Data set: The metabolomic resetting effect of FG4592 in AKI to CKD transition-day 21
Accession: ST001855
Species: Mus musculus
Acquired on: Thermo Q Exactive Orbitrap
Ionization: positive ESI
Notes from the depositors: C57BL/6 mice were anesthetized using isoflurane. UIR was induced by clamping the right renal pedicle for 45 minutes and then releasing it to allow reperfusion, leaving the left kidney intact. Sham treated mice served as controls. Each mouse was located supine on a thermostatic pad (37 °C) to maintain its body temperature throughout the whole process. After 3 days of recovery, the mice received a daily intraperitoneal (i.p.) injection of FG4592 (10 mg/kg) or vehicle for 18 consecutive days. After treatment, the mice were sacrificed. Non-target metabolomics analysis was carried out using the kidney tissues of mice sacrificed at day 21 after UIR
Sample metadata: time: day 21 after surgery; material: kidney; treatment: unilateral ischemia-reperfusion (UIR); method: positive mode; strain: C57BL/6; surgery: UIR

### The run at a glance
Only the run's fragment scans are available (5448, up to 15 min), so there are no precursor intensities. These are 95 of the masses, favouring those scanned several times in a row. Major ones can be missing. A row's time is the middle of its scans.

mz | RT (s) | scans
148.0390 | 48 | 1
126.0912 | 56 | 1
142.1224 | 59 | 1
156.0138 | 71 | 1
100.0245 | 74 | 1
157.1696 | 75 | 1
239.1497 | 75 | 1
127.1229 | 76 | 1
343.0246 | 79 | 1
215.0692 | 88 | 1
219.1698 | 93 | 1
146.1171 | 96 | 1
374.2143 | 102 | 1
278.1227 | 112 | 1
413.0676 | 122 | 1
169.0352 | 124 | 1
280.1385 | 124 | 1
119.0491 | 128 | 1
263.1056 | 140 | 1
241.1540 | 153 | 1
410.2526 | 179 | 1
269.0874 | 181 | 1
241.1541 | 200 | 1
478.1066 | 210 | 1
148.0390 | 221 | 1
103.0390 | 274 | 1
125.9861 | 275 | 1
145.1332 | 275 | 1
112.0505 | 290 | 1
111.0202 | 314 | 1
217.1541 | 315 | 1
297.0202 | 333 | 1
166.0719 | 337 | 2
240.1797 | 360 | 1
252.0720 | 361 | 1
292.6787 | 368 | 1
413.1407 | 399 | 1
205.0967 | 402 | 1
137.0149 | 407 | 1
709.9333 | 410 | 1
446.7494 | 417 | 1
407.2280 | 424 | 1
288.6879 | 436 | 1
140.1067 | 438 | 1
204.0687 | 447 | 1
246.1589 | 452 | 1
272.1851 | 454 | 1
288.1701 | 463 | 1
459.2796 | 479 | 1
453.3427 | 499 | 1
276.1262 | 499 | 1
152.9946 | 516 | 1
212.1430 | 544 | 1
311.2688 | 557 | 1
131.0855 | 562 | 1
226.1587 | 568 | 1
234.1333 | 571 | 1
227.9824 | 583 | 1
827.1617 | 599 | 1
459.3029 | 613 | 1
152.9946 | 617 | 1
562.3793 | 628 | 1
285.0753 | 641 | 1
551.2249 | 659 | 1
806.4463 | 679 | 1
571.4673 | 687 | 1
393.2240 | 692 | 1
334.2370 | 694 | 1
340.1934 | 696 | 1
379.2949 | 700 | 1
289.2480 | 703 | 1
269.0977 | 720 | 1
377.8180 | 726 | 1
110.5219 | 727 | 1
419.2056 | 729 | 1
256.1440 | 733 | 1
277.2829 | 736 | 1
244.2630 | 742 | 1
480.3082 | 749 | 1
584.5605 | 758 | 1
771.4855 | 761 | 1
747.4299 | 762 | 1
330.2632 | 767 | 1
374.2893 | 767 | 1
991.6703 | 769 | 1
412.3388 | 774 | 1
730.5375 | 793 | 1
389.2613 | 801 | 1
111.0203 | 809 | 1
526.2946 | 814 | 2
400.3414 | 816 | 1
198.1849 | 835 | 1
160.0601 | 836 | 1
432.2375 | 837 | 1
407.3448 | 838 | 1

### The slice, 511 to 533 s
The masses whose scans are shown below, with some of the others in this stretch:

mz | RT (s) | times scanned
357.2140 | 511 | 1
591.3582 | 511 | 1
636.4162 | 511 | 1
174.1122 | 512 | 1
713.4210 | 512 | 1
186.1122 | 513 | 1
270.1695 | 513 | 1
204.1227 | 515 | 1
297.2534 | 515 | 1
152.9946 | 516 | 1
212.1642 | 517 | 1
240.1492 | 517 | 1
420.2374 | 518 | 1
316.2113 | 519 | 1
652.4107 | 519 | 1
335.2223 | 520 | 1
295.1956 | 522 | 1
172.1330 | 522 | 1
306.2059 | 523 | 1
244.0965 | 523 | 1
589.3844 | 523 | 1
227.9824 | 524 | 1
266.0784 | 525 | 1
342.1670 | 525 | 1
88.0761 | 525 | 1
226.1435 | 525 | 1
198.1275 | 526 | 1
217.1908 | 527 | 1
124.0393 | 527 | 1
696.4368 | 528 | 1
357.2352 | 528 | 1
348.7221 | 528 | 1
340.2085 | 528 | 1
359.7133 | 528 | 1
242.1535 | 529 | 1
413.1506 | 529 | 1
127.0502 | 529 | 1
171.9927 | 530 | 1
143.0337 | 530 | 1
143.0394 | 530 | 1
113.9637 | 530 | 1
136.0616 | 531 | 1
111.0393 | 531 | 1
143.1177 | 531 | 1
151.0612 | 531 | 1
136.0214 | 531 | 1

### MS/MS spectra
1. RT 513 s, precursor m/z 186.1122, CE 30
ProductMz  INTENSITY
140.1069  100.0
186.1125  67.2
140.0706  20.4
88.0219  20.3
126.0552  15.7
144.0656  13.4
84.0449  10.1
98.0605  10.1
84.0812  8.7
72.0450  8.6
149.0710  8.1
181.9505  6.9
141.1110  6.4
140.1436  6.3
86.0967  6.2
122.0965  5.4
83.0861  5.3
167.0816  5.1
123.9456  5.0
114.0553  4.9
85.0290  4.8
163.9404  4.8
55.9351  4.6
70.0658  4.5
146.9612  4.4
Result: Composition C9H16NO3+; not identified further.
Peak formulas, by exact mass: 186.1125 C9H16NO3+ precursor; 144.0656 C6H10NO3+ (loss of C3H6); 140.1069 C8H14NO+ (loss of CH2O2); 140.0706 C7H10NO2+ (loss of C2H6O); 126.0552 C6H8NO2+ (loss of C3H8O); 122.0965 C8H12N+ (loss of CH2O2 + H2O); 114.0553 C5H8NO2+ (loss of C4H8O); 98.0605 C5H8NO+ (loss of C4H8O2); 86.0967 C5H12N+; 85.0290 C4H5O2+; 84.0812 C5H10N+; 84.0449 C4H6NO+; 83.0861 C6H11+; 72.0450 C3H6NO+; 70.0658 C4H8N+

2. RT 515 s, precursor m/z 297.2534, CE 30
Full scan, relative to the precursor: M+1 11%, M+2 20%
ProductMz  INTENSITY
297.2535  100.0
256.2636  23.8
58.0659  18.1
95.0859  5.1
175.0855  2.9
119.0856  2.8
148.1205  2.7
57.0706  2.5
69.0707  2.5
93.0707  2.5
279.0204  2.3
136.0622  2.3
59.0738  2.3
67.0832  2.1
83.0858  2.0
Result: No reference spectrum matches. No formula scored well. Low-mass fragments fit 95.0859 C7H11+, 83.0858 C6H11+.

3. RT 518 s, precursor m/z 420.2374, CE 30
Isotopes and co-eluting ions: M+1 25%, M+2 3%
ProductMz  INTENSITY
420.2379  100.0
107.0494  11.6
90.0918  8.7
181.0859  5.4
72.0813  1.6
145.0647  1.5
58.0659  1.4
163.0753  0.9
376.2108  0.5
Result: Best ion formula, uncertain: C23H34NO6+.
Peak formulas, by exact mass: 420.2379 C23H34NO6+ precursor; 181.0859 C10H13O3+; 163.0753 C10H11O2+; 145.0647 C10H9O+; 107.0494 C7H7O+; 90.0918 C4H12NO+; 72.0813 C4H10N+; 58.0659 C3H8N+

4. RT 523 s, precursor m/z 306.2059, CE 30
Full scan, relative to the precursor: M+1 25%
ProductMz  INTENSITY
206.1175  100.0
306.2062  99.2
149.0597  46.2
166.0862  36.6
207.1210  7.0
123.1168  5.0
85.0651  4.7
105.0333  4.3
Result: Likely formula C18H27NO3 ([M+H]+, ion C18H28NO3+). Likely class: Benzene and substituted derivatives.
Candidates for C18H27NO3 [M+H]+, with the chance of each: CC1(C)CC(O)CC(C)(C)N1CCOC(=O)c1ccccc1 (in silico): 0.20; not listed: 0.80
Peak formulas, by exact mass: 306.2062 C18H28NO3+ precursor; 206.1175 C12H16NO2+; 166.0862 C9H12NO2+; 149.0597 C9H9O2+; 123.1168 C9H15+; 105.0333 C7H5O+; 85.0651 C5H9O+

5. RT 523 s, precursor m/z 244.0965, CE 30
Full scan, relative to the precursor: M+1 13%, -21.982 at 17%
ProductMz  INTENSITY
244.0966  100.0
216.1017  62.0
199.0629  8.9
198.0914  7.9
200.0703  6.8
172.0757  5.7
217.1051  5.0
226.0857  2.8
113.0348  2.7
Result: Likely formula C14H13NO3 ([M+H]+, ion C14H14NO3+).
Candidates for C14H13NO3 [M+H]+, with the chance of each: 9-(2-hydroxyethyl)carbazole-3,6-diol, OCCn1c2ccc(O)cc2c2cc(O)ccc21: 0.21; 9-(2-hydroxyethyl)carbazole-2,7-diol, OCCn1c2cc(O)ccc2c2ccc(O)cc21: 0.14; 9-(2-hydroxyethyl)carbazole-2,3-diol, OCCn1c2ccccc2c2cc(O)c(O)cc21: 0.11; 9-(2-hydroxyethyl)carbazole-3,4-diol, OCCn1c2ccccc2c2c(O)c(O)ccc21: 0.05; 9-(2-hydroxyethyl)carbazole-4,5-diol, OCCn1c2cccc(O)c2c2c(O)cccc21: 0.03; not listed: 0.46
Peak formulas, by exact mass: 244.0966 C14H14NO3+ precursor; 226.0857 C14H12NO2+ (loss of H2O); 216.1017 C13H14NO2+ (loss of CO); 200.0703 C12H10NO2+ (loss of C2H4O); 199.0629 C12H9NO2+•; 198.0914 C13H12NO+ (loss of CH2O2); 172.0757 C11H10NO+ (loss of C3H4O2)

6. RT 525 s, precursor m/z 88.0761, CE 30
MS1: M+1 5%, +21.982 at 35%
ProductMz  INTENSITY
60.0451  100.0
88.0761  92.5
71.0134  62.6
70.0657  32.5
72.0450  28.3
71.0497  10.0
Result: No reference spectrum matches. No formula scored well. Mass differences fit NH3 to 71.0497, H2O to 70.0657, C2H4 to 60.0451. Low-mass fragments fit 72.0450 C3H6NO+, 71.0497 C4H7O+, 70.0657 C4H8N+. Often a marker: 70.0657 (proline immonium); isomers are possible.

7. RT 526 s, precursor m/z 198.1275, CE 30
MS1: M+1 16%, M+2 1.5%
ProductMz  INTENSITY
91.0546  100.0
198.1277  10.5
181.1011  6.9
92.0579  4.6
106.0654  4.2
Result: Composition C14H16N+; not identified further. Likely class: Benzene and substituted derivatives.
Peak formulas, by exact mass: 198.1277 C14H16N+ precursor; 181.1011 C14H13+ (loss of NH3); 106.0654 C7H8N+ (loss of C7H8); 91.0546 C7H7+

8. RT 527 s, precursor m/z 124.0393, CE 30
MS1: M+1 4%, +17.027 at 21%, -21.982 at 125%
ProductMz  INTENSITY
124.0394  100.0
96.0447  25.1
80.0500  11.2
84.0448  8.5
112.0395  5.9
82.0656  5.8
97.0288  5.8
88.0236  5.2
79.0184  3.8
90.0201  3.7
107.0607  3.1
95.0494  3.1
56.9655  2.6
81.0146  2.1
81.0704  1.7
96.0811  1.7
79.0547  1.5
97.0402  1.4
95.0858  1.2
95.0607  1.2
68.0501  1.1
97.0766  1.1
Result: Tentatively nicotinic acid, O=C(O)c1cccnc1 (C6H5NO2, [M+H]+).
Candidates for C6H5NO2 [M+H]+, with the chance of each: nicotinic acid, O=C(O)c1cccnc1: 0.58; Isonicotinic acid, O=C(O)c1ccncc1: 0.07; not listed: 0.35
Peak formulas, by exact mass: 124.0394 C6H6NO2+ precursor; 97.0288 C5H5O2+ (loss of HCN); 96.0447 C5H6NO+ (loss of CO); 80.0500 C5H6N+ (loss of CO2); 79.0184 C5H3O+ (loss of CH3NO); 68.0501 C4H6N+ (loss of C2O2)

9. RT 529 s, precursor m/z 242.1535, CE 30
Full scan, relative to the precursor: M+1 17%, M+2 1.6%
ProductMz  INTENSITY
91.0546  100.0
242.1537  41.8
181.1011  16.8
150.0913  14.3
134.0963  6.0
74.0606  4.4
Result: Composition C16H20NO+; not identified further. Likely class: Benzene and substituted derivatives.
Peak formulas, by exact mass: 242.1537 C16H20NO+ precursor; 181.1011 C14H13+ (loss of C2H7NO); 150.0913 C9H12NO+ (loss of C7H8); 134.0963 C9H12N+; 91.0546 C7H7+; 74.0606 C3H8NO+

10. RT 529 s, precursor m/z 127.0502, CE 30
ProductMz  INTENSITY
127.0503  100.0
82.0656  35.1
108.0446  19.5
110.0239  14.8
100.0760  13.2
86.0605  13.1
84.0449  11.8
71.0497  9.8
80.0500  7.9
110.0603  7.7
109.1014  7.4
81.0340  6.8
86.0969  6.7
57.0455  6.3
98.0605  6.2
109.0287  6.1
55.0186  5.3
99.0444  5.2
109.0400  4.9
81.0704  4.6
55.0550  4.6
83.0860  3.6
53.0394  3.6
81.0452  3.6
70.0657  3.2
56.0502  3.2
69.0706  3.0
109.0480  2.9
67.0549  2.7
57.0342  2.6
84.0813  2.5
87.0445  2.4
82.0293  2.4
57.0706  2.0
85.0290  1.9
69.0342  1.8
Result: Likely formula C5H6N2O2 ([M+H]+, ion C5H7N2O2+). The spectrum may be mixed.

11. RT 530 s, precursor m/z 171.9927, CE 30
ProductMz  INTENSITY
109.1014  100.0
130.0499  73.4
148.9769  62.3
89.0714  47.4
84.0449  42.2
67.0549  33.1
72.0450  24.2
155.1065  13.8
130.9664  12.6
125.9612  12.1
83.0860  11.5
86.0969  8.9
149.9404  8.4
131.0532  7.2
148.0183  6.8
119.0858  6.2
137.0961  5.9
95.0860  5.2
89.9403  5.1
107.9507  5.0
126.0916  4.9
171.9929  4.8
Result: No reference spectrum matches. No formula scored well. The spectrum may be mixed.

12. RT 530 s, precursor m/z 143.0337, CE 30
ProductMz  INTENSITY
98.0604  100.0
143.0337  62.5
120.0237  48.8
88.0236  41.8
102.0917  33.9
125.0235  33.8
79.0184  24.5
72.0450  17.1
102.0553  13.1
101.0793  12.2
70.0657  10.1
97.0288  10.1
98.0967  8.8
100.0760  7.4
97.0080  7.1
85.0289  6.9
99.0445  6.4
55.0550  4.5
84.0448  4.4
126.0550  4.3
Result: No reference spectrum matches. No formula scored well. Mass differences fit H2O to 125.0235. Low-mass fragments fit 125.0235 C6H5O3+, 99.0445 C5H7O2+, 97.0288 C5H5O2+, 85.0289 C4H5O2+, 79.0184 C5H3O+. The spectrum may be mixed.

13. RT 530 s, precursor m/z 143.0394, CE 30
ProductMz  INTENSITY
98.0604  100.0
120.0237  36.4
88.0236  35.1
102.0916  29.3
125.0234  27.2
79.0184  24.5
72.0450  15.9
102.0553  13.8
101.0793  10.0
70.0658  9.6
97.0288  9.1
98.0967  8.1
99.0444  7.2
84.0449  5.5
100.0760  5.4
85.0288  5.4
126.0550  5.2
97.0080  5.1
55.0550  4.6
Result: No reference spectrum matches. No formula scored well. Low-mass fragments fit 98.0604 C5H8NO+, 84.0449 C4H6NO+, 72.0450 C3H6NO+, 70.0658 C4H8N+. The spectrum may be mixed.

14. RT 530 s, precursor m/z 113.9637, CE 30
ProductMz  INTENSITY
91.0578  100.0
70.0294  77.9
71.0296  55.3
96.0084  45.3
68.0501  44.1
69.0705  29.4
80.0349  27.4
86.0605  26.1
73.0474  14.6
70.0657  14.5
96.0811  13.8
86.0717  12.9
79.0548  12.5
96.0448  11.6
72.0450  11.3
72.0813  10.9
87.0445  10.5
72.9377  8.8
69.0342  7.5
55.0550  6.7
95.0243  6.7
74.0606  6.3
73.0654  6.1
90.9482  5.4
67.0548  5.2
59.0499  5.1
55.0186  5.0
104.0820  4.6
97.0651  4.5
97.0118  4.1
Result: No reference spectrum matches. No formula scored well. The spectrum may be mixed.

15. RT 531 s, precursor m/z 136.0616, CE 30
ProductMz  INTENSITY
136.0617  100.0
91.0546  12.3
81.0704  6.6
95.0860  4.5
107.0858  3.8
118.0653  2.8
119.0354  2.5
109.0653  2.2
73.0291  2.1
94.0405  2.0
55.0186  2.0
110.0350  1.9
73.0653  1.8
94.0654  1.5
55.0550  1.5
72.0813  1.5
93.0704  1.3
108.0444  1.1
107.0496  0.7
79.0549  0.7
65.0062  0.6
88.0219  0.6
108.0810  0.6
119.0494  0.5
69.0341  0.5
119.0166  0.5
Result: Best ion formula, uncertain: C5H6N5+. The spectrum may be mixed.

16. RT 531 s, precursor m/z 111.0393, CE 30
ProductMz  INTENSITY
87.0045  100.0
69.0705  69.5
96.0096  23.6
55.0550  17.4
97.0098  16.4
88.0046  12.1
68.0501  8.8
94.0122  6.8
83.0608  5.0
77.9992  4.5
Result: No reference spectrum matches. No formula scored well. The spectrum may be mixed.

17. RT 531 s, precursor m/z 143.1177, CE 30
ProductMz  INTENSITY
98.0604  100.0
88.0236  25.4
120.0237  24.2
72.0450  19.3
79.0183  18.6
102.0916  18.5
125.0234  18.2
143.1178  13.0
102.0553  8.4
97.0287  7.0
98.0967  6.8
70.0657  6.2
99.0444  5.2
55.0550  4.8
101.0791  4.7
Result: Best ion formula, uncertain: C7H15N2O+. The spectrum may be mixed.
Peak formulas, by exact mass: 143.1178 C7H15N2O+ precursor; 102.0916 C5H12NO+ (loss of C2H3N); 98.0967 C6H12N+ (loss of CH3NO); 98.0604 C5H8NO+ (loss of C2H7N); 72.0450 C3H6NO+ (loss of C4H9N); 70.0657 C4H8N+ (loss of C3H7NO); 55.0550 C4H7+ (loss of C3H8N2O)

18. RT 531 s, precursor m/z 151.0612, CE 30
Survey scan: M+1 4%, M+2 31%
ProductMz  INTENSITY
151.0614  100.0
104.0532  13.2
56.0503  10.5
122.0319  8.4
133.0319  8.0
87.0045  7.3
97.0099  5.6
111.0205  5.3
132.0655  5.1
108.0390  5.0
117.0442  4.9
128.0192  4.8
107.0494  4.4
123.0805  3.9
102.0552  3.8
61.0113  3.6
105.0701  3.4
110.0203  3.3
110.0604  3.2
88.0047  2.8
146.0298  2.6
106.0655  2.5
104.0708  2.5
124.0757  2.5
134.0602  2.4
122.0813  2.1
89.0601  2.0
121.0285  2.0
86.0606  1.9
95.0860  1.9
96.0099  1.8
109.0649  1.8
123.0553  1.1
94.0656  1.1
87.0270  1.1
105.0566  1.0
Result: Best ion formula, uncertain: C5H12NO2S+. What was isolated is the M+1 isotope of that ion.

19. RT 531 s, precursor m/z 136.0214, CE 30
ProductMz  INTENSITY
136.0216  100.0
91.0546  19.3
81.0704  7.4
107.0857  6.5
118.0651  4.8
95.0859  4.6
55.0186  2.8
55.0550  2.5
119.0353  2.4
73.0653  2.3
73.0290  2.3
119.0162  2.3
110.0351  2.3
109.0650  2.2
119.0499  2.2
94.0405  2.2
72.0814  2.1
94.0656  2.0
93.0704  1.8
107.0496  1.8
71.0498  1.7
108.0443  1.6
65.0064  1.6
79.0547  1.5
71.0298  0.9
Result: Best ion formula, uncertain: C7H6NS+. The call may need more than this one scan. The spectrum may be mixed.

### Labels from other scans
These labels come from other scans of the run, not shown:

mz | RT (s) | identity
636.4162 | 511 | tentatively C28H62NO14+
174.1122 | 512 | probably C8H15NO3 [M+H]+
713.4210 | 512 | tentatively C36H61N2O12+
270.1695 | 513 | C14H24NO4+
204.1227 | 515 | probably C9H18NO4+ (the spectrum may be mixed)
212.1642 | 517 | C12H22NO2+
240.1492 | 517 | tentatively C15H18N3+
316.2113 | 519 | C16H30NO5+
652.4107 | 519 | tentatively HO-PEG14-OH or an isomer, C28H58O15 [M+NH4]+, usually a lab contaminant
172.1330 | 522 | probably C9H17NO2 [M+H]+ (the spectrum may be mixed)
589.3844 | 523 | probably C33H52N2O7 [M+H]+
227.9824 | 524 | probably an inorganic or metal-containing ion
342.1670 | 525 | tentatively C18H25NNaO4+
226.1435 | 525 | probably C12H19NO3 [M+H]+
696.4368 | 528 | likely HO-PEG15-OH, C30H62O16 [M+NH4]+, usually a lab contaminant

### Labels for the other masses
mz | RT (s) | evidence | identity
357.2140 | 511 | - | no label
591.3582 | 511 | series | probably a PEG-type polymer or detergent, in a series with steps of C2H4O
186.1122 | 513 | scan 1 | C9H16NO3+
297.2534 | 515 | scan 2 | no label
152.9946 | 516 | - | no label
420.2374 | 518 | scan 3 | tentatively C23H34NO6+
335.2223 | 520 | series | probably a PEG-type polymer or detergent, in a series with steps of C2H4O
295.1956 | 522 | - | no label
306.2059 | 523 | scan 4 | probably C18H27NO3 [M+H]+
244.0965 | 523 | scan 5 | probably C14H13NO3 [M+H]+
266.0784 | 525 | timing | probably [M+Na]+ of the molecule that gives 244.0965 (C14H13NO3)
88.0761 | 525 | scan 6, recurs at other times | no label (perhaps background, or a peak's tail)
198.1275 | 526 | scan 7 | C14H16N+
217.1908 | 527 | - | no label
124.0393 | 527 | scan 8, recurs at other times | tentatively nicotinic acid, C6H5NO2 [M+H]+ (perhaps background, or a peak's tail)
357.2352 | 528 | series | probably a PEG-type polymer or detergent, in a series with steps of C2H4O
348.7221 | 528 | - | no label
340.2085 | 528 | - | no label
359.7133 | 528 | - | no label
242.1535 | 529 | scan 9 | C16H20NO+
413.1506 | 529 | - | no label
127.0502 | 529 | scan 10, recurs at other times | probably C5H6N2O2 [M+H]+ (the spectrum may be mixed) (perhaps background, or a peak's tail)
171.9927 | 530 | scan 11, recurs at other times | no label (perhaps background, or a peak's tail)
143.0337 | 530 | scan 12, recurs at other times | no label (perhaps background, or a peak's tail)
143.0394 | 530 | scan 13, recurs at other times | no label (perhaps background, or a peak's tail)
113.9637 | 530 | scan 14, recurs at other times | no label (perhaps background, or a peak's tail)
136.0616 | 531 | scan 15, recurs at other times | tentatively C5H6N5+ (the spectrum may be mixed) (perhaps background, or a peak's tail)
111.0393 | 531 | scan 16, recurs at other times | no label (perhaps background, or a peak's tail)
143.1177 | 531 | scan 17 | tentatively C7H15N2O+ (the spectrum may be mixed)
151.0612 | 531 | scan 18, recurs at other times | perhaps an isotope peak of C5H12NO2S+ (perhaps background, or a peak's tail)
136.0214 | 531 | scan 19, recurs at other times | tentatively C7H6NS+ (the spectrum may be mixed) (perhaps background, or a peak's tail)

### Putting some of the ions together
- At 523 s, 2 masses probably come from one molecule, C14H13NO3: 244.0965 [M+H]+ and 266.0784 [M+Na]+.